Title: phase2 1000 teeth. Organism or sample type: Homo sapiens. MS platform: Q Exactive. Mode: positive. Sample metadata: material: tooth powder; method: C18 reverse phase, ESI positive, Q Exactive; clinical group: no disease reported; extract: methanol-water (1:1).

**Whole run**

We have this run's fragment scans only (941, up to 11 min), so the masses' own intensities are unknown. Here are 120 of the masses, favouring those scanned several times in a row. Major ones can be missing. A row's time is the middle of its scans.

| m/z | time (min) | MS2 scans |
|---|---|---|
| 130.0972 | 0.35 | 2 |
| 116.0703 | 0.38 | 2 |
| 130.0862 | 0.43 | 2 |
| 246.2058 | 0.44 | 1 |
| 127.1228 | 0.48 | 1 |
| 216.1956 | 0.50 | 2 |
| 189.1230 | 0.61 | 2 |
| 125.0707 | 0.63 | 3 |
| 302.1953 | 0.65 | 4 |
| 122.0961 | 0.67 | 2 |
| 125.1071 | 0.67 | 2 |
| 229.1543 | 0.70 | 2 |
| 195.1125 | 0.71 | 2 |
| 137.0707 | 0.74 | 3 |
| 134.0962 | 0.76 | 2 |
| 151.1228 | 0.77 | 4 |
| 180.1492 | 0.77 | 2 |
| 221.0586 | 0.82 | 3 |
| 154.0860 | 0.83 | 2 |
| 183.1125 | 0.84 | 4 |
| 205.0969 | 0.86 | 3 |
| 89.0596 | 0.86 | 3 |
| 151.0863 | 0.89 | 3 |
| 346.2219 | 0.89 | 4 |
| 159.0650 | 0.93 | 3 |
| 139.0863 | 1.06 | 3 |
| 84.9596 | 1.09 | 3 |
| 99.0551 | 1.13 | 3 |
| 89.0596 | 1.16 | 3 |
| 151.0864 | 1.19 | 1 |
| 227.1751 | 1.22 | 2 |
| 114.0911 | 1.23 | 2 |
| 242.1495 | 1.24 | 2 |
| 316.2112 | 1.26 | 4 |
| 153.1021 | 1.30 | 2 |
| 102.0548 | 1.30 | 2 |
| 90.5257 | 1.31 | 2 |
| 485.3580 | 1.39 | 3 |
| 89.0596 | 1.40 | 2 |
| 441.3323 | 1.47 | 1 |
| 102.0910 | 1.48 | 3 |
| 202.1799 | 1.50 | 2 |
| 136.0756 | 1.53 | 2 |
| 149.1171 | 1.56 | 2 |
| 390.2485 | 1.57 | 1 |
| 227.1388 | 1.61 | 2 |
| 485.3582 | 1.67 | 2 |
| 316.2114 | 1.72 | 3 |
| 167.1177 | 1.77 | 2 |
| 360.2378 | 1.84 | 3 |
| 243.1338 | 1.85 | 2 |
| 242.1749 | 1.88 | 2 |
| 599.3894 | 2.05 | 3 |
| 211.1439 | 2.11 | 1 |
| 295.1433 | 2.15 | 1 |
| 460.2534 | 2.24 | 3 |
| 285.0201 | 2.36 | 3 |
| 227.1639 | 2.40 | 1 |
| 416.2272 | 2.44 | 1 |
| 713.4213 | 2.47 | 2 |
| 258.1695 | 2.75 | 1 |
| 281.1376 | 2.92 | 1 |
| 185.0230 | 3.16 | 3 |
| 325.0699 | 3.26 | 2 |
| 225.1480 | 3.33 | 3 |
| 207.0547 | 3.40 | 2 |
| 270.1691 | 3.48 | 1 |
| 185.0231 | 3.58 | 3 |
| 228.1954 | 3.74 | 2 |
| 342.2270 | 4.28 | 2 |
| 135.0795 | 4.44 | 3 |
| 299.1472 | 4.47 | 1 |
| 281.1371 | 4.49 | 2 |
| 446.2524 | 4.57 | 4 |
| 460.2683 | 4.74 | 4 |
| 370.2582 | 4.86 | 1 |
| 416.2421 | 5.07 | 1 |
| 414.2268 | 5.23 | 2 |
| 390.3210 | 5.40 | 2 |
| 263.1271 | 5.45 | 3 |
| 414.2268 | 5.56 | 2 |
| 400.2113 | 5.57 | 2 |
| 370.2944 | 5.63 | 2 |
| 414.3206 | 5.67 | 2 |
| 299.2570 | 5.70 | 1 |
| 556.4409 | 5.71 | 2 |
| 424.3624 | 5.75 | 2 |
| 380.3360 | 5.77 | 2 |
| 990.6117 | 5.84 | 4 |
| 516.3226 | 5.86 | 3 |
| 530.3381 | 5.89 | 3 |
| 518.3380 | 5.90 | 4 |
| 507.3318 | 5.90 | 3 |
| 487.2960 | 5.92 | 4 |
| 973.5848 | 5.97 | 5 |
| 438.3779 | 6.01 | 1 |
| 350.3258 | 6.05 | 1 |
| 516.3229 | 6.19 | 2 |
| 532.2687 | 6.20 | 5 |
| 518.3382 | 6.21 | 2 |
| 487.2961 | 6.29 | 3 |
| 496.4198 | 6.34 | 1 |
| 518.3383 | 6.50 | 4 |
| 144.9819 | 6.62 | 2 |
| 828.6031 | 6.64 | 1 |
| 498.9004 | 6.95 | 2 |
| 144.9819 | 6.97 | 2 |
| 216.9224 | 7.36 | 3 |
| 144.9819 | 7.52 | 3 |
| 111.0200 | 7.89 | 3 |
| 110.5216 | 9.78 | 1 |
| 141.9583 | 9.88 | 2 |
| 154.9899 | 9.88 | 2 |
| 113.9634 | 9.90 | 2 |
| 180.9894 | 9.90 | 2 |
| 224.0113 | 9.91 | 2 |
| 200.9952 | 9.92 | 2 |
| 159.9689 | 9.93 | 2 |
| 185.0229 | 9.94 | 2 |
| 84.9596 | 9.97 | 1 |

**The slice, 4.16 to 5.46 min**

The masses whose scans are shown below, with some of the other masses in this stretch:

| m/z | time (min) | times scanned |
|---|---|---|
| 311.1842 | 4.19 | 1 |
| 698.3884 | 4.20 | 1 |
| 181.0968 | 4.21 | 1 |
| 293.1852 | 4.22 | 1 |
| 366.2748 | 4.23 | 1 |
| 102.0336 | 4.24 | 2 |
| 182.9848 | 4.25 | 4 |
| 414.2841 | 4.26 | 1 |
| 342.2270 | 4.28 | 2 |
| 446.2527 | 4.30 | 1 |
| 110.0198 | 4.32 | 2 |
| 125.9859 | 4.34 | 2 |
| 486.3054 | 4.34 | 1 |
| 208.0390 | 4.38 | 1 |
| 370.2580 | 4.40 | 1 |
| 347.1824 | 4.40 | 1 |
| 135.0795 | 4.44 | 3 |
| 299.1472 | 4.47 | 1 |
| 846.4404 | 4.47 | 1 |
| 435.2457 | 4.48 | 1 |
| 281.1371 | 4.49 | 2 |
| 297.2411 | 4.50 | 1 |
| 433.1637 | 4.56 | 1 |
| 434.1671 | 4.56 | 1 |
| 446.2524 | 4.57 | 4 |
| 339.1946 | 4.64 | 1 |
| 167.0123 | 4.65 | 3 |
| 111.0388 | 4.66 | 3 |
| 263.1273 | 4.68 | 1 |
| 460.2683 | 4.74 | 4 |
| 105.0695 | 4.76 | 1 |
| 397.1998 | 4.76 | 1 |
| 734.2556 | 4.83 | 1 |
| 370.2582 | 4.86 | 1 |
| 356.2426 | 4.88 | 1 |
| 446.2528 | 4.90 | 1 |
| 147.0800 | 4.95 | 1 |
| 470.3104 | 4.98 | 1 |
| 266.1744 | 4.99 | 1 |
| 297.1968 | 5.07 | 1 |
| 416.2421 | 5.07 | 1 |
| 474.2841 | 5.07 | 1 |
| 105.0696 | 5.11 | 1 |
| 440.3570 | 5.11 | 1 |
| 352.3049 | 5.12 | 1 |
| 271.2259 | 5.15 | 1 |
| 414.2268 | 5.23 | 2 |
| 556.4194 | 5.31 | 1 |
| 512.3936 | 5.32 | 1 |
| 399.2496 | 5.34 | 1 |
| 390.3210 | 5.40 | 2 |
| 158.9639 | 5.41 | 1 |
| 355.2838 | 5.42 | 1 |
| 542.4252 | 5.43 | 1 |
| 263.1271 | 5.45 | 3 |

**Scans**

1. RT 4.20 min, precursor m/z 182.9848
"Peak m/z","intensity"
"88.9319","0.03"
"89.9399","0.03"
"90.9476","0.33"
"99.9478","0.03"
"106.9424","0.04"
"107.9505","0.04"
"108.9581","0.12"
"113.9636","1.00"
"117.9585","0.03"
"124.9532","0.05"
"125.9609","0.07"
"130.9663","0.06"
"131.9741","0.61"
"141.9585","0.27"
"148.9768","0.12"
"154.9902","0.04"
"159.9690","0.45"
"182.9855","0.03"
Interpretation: Likely iron adduct ion: FeC5H7N2O2+.

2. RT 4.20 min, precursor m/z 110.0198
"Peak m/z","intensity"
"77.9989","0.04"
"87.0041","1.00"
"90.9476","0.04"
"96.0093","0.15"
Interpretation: Likely inorganic or metal-containing ion.

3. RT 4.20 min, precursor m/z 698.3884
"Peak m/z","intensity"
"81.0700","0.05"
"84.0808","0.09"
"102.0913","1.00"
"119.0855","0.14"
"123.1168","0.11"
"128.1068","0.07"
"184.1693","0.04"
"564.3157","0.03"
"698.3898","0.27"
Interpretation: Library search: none. Tentative formulas, best first: C39H56NO10+, score 0.57. Fragments with one fitting formula: 128.1068 C7H14NO+, 123.1168 C9H15+, 119.0855 C9H11+, 102.0913 C5H12NO+, 84.0808 C5H10N+.

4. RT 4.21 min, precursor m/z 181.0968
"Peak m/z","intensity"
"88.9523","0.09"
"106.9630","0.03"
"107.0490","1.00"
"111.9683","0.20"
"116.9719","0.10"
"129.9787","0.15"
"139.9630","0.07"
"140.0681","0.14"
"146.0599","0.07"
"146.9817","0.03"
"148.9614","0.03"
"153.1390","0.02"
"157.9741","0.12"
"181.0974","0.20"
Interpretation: Ion formula probably C9H13N2O2+.

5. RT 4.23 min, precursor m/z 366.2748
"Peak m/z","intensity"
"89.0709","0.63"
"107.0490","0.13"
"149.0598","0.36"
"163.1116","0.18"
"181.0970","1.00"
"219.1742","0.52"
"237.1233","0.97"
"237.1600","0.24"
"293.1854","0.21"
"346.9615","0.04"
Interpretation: Likely CCC(=O)NNC(=O)CCc1cc(C(C)(C)C)c(O)c(C(C)(C)C)c1 (C20H32N2O3, [M+NH4]+).
Structure candidates for C20H32N2O3 [M+NH4]+, most likely first: CCC(=O)NNC(=O)CCc1cc(C(C)(C)C)c(O)c(C(C)(C)C)c1: 0.75; none of these: 0.25

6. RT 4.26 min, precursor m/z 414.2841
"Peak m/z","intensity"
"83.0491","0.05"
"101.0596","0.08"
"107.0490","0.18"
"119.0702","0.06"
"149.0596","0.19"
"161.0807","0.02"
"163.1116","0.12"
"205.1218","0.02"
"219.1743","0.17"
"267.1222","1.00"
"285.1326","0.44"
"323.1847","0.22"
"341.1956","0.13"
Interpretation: Composition C22H40NO6+; not identified further.

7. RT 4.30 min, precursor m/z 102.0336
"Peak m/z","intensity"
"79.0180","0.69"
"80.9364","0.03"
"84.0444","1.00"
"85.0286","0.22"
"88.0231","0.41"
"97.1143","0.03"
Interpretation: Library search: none. No confident formula.

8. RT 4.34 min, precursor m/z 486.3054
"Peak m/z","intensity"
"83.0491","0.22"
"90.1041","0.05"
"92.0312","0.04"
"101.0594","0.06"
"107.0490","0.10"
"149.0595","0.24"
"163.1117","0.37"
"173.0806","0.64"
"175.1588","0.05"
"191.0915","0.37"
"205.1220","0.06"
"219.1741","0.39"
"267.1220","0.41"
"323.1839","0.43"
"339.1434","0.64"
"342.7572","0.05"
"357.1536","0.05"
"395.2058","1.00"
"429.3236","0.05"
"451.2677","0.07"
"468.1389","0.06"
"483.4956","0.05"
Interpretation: Likely formula C25H40O8 ([M+NH4]+, ion C25H44NO8+).

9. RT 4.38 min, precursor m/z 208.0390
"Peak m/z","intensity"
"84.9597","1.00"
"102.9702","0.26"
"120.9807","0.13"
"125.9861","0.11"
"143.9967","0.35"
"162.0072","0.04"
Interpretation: Likely calcium adduct ion: CaC7H10N3O2+.

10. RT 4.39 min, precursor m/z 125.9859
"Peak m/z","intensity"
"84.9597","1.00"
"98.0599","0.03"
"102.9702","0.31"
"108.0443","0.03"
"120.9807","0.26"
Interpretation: Likely calcium adduct ion: CaC3H4NO2+.

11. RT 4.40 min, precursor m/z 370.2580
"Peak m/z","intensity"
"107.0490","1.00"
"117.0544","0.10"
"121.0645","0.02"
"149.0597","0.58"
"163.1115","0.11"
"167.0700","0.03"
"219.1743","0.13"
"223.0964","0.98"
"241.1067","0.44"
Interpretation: Tentatively CC(C)(C)c1cc(CCC(=O)OCC(O)CO)cc(C(C)(C)C)c1O (C20H32O5, [M+NH4]+).
Structure candidates for C20H32O5 [M+NH4]+, most likely first: CC(C)(C)c1cc(CCC(=O)OCC(O)CO)cc(C(C)(C)C)c1O: 0.57; CC(C)(C)c1cc(CCC(=O)OC(CO)CO)cc(C(C)(C)C)c1O: 0.22; none of these: 0.21

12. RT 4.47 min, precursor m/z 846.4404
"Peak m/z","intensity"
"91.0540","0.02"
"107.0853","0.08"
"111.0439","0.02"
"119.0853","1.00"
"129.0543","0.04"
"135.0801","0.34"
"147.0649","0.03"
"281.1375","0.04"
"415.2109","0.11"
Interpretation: [2M+NH4]+ of C24H30O6; a weak lead is Dimethyldibenzylidene sorbitol, Cc1ccc(C2OC3COC(c4ccc(C)c(C)c4)OC3C(C(O)CO)O2)cc1C or something close to it. This ion alone may not settle the call.

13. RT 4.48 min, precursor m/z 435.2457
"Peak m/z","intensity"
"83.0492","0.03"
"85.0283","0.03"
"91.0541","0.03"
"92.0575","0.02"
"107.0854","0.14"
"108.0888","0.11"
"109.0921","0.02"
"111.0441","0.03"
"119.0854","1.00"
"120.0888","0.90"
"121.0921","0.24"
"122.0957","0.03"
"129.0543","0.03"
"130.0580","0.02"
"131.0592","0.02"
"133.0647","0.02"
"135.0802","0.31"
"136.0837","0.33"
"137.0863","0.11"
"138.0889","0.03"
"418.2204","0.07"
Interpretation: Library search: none. Tentative formulas, best first: C21H36N2NaO6+, score 0.15. Fragments with one fitting formula: 135.0802 C9H11O+, 119.0854 C9H11+, 107.0854 C8H11+.

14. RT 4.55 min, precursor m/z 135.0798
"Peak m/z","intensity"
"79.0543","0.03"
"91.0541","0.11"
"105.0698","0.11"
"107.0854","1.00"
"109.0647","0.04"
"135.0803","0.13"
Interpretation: Likely formula C9H10O ([M+H]+, ion C9H11O+). Likely class: Benzene and substituted derivatives.
Structure candidates for C9H10O [M+H]+, most likely first: 3,4-Dimethylbenzaldehyde, Cc1ccc(C=O)cc1C: 0.15; 2,4-Dimethylbenzaldehyde, Cc1ccc(C=O)c(C)c1: 0.07; 3,5-Dimethylbenzaldehyde, Cc1cc(C)cc(C=O)c1: 0.04; none of these: 0.74

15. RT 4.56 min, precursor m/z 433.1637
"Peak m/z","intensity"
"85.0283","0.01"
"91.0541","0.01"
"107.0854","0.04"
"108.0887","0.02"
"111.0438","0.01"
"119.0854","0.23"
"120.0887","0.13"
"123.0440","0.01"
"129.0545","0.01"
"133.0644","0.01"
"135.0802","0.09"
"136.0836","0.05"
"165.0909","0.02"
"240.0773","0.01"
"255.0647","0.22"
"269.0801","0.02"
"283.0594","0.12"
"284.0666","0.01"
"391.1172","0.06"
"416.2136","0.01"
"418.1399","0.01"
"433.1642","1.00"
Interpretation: Likely formula C26H24O6 ([M+H]+, ion C26H25O6+).

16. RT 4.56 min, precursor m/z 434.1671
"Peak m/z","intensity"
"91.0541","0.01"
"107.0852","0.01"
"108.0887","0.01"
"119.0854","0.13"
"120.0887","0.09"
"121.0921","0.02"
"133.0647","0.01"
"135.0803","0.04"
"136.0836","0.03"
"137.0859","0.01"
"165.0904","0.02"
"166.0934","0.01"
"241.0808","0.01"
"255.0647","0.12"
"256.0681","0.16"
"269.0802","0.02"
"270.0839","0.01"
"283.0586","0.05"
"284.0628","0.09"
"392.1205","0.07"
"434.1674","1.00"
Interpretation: Likely formula C26H24O6 ([M+H]+, ion C26H25O6+). The selected precursor is its M+1 isotope peak.

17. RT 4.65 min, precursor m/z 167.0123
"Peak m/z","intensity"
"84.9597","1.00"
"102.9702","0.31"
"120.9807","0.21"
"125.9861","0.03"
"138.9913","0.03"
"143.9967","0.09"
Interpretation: Likely inorganic or metal-containing ion.

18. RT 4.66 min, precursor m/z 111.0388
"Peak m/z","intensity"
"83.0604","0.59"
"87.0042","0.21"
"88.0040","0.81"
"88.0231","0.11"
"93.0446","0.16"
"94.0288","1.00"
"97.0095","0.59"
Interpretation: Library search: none. No confident formula.

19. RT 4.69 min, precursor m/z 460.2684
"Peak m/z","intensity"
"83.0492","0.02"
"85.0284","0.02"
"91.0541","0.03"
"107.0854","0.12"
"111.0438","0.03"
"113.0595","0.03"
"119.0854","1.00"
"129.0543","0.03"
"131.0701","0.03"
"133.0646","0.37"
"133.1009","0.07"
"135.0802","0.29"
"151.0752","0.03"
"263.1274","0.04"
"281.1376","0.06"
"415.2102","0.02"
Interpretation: Likely formula C26H34O6 ([M+NH4]+, ion C26H38NO6+). A better scan would help confirm this.

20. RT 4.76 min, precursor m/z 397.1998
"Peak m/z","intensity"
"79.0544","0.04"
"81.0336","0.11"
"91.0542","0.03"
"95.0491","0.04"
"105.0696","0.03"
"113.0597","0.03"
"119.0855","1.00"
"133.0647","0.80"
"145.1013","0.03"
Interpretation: Ion formula probably C24H29O5+. A better scan would help confirm this.

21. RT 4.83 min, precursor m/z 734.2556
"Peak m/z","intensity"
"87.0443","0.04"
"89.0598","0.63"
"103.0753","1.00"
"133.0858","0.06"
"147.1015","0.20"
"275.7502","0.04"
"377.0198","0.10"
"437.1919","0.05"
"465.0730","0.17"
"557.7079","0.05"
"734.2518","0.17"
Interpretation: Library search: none. No confident formula. Fragments with one fitting formula: 147.1015 C7H15O3+, 133.0858 C6H13O3+, 103.0753 C5H11O2+, 89.0598 C4H9O2+. Commonly read as 89.0598 (polyethylene glycol unit), though other structures fit.

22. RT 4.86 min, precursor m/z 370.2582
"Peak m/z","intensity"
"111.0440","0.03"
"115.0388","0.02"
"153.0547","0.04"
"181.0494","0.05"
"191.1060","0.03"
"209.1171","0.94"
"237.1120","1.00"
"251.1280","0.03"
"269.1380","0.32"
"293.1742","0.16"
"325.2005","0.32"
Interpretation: Ion formula probably C20H36NO5+.

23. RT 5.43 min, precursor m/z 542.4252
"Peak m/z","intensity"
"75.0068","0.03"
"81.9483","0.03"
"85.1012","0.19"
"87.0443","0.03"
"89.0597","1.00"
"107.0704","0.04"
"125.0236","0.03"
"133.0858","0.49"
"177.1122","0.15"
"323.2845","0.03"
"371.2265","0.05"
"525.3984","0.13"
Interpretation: Likely formula C27H56O9 ([M+NH4]+, ion C27H60NO9+). Likely class: Organooxygen compounds.
Structure candidates for C27H56O9 [M+NH4]+, most likely first: CCCCCCCCCCCOCCOCCOCCOCCOCCOCCOCCOCCO: 0.18; CCCCCCCCCC(C)OCCOCCOCCOCCOCCOCCOCCOCCO (in silico): 0.10; CCCCCCCCC(CC)OCCOCCOCCOCCOCCOCCOCCOCCO (in silico): 0.04; none of these: 0.68

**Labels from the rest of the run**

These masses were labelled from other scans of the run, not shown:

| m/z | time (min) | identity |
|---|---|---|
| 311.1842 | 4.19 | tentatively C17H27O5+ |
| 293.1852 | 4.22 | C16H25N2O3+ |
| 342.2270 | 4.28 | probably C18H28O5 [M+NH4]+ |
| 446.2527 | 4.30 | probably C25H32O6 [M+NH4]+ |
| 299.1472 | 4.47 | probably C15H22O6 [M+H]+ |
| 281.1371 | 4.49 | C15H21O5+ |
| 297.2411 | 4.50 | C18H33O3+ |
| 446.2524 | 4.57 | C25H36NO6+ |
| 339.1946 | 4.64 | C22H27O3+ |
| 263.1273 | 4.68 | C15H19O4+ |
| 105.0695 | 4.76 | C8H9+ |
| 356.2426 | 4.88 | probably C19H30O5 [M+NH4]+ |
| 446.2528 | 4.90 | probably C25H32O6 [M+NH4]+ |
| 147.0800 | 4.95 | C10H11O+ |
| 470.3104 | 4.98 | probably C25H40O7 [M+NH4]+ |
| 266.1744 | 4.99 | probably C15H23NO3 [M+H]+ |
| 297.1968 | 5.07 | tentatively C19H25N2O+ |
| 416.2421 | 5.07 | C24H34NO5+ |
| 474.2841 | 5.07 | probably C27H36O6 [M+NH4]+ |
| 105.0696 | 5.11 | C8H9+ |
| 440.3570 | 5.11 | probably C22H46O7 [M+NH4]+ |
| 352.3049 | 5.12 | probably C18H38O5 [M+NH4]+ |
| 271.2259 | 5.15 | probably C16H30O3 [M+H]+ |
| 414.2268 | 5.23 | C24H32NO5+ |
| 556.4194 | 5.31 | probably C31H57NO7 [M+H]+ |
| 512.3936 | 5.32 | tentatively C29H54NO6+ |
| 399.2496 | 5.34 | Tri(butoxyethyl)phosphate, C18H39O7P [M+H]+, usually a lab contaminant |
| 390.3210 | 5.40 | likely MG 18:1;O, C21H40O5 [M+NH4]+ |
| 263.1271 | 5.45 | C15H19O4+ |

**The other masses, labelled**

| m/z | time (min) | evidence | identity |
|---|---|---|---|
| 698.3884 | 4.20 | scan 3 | unknown |
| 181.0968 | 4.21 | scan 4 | tentatively C9H13N2O2+ |
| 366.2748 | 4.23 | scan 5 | likely CCC(=O)NNC(=O)CCc1cc(C(C)(C)C)c(O)c(C(C)(C)C)c1, C20H32N2O3 [M+NH4]+ |
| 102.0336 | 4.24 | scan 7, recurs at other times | unknown (perhaps background, or a peak's tail) |
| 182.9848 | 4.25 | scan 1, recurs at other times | probably an iron adduct ion (perhaps background, or a peak's tail) |
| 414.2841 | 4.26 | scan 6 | C22H40NO6+ |
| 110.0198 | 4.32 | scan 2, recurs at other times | probably an inorganic or metal-containing ion (perhaps background, or a peak's tail) |
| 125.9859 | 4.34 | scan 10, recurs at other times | probably a calcium adduct ion (perhaps background, or a peak's tail) |
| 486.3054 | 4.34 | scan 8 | probably C25H40O8 [M+NH4]+ |
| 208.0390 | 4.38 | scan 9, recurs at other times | probably a calcium adduct ion (perhaps background, or a peak's tail) |
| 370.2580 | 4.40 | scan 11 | tentatively CC(C)(C)c1cc(CCC(=O)OCC(O)CO)cc(C(C)(C)C)c1O, C20H32O5 [M+NH4]+, usually a lab contaminant |
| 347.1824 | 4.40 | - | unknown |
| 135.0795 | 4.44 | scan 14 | probably C9H10O [M+H]+ |
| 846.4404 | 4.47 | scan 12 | tentatively Dimethyldibenzylidene sorbitol or an isomer, C24H30O6 [2M+NH4]+ |
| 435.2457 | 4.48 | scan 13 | unknown |
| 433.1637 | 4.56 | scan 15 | probably C26H24O6 [M+H]+ |
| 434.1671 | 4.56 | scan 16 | perhaps an isotope peak of C26H25O6+ |
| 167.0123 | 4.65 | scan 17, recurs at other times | probably an inorganic or metal-containing ion (perhaps background, or a peak's tail) |
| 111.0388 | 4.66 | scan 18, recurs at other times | unknown (perhaps background, or a peak's tail) |
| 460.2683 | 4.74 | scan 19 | probably C26H34O6 [M+NH4]+ |
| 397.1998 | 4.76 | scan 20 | tentatively C24H29O5+ |
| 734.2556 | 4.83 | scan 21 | unknown |
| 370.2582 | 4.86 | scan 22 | tentatively C20H36NO5+ |
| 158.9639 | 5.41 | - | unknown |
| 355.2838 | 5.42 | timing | probably [M+H-H2O]+ of the molecule that gives 390.3210 (likely MG 18:1;O) |
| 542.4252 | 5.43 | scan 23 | probably C27H56O9 [M+NH4]+ |

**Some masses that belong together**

- At 5.40 min, 2 masses probably come from one molecule, likely MG 18:1;O (C21H40O5): 390.3210 [M+NH4]+ and 355.2838 [M+H-H2O]+.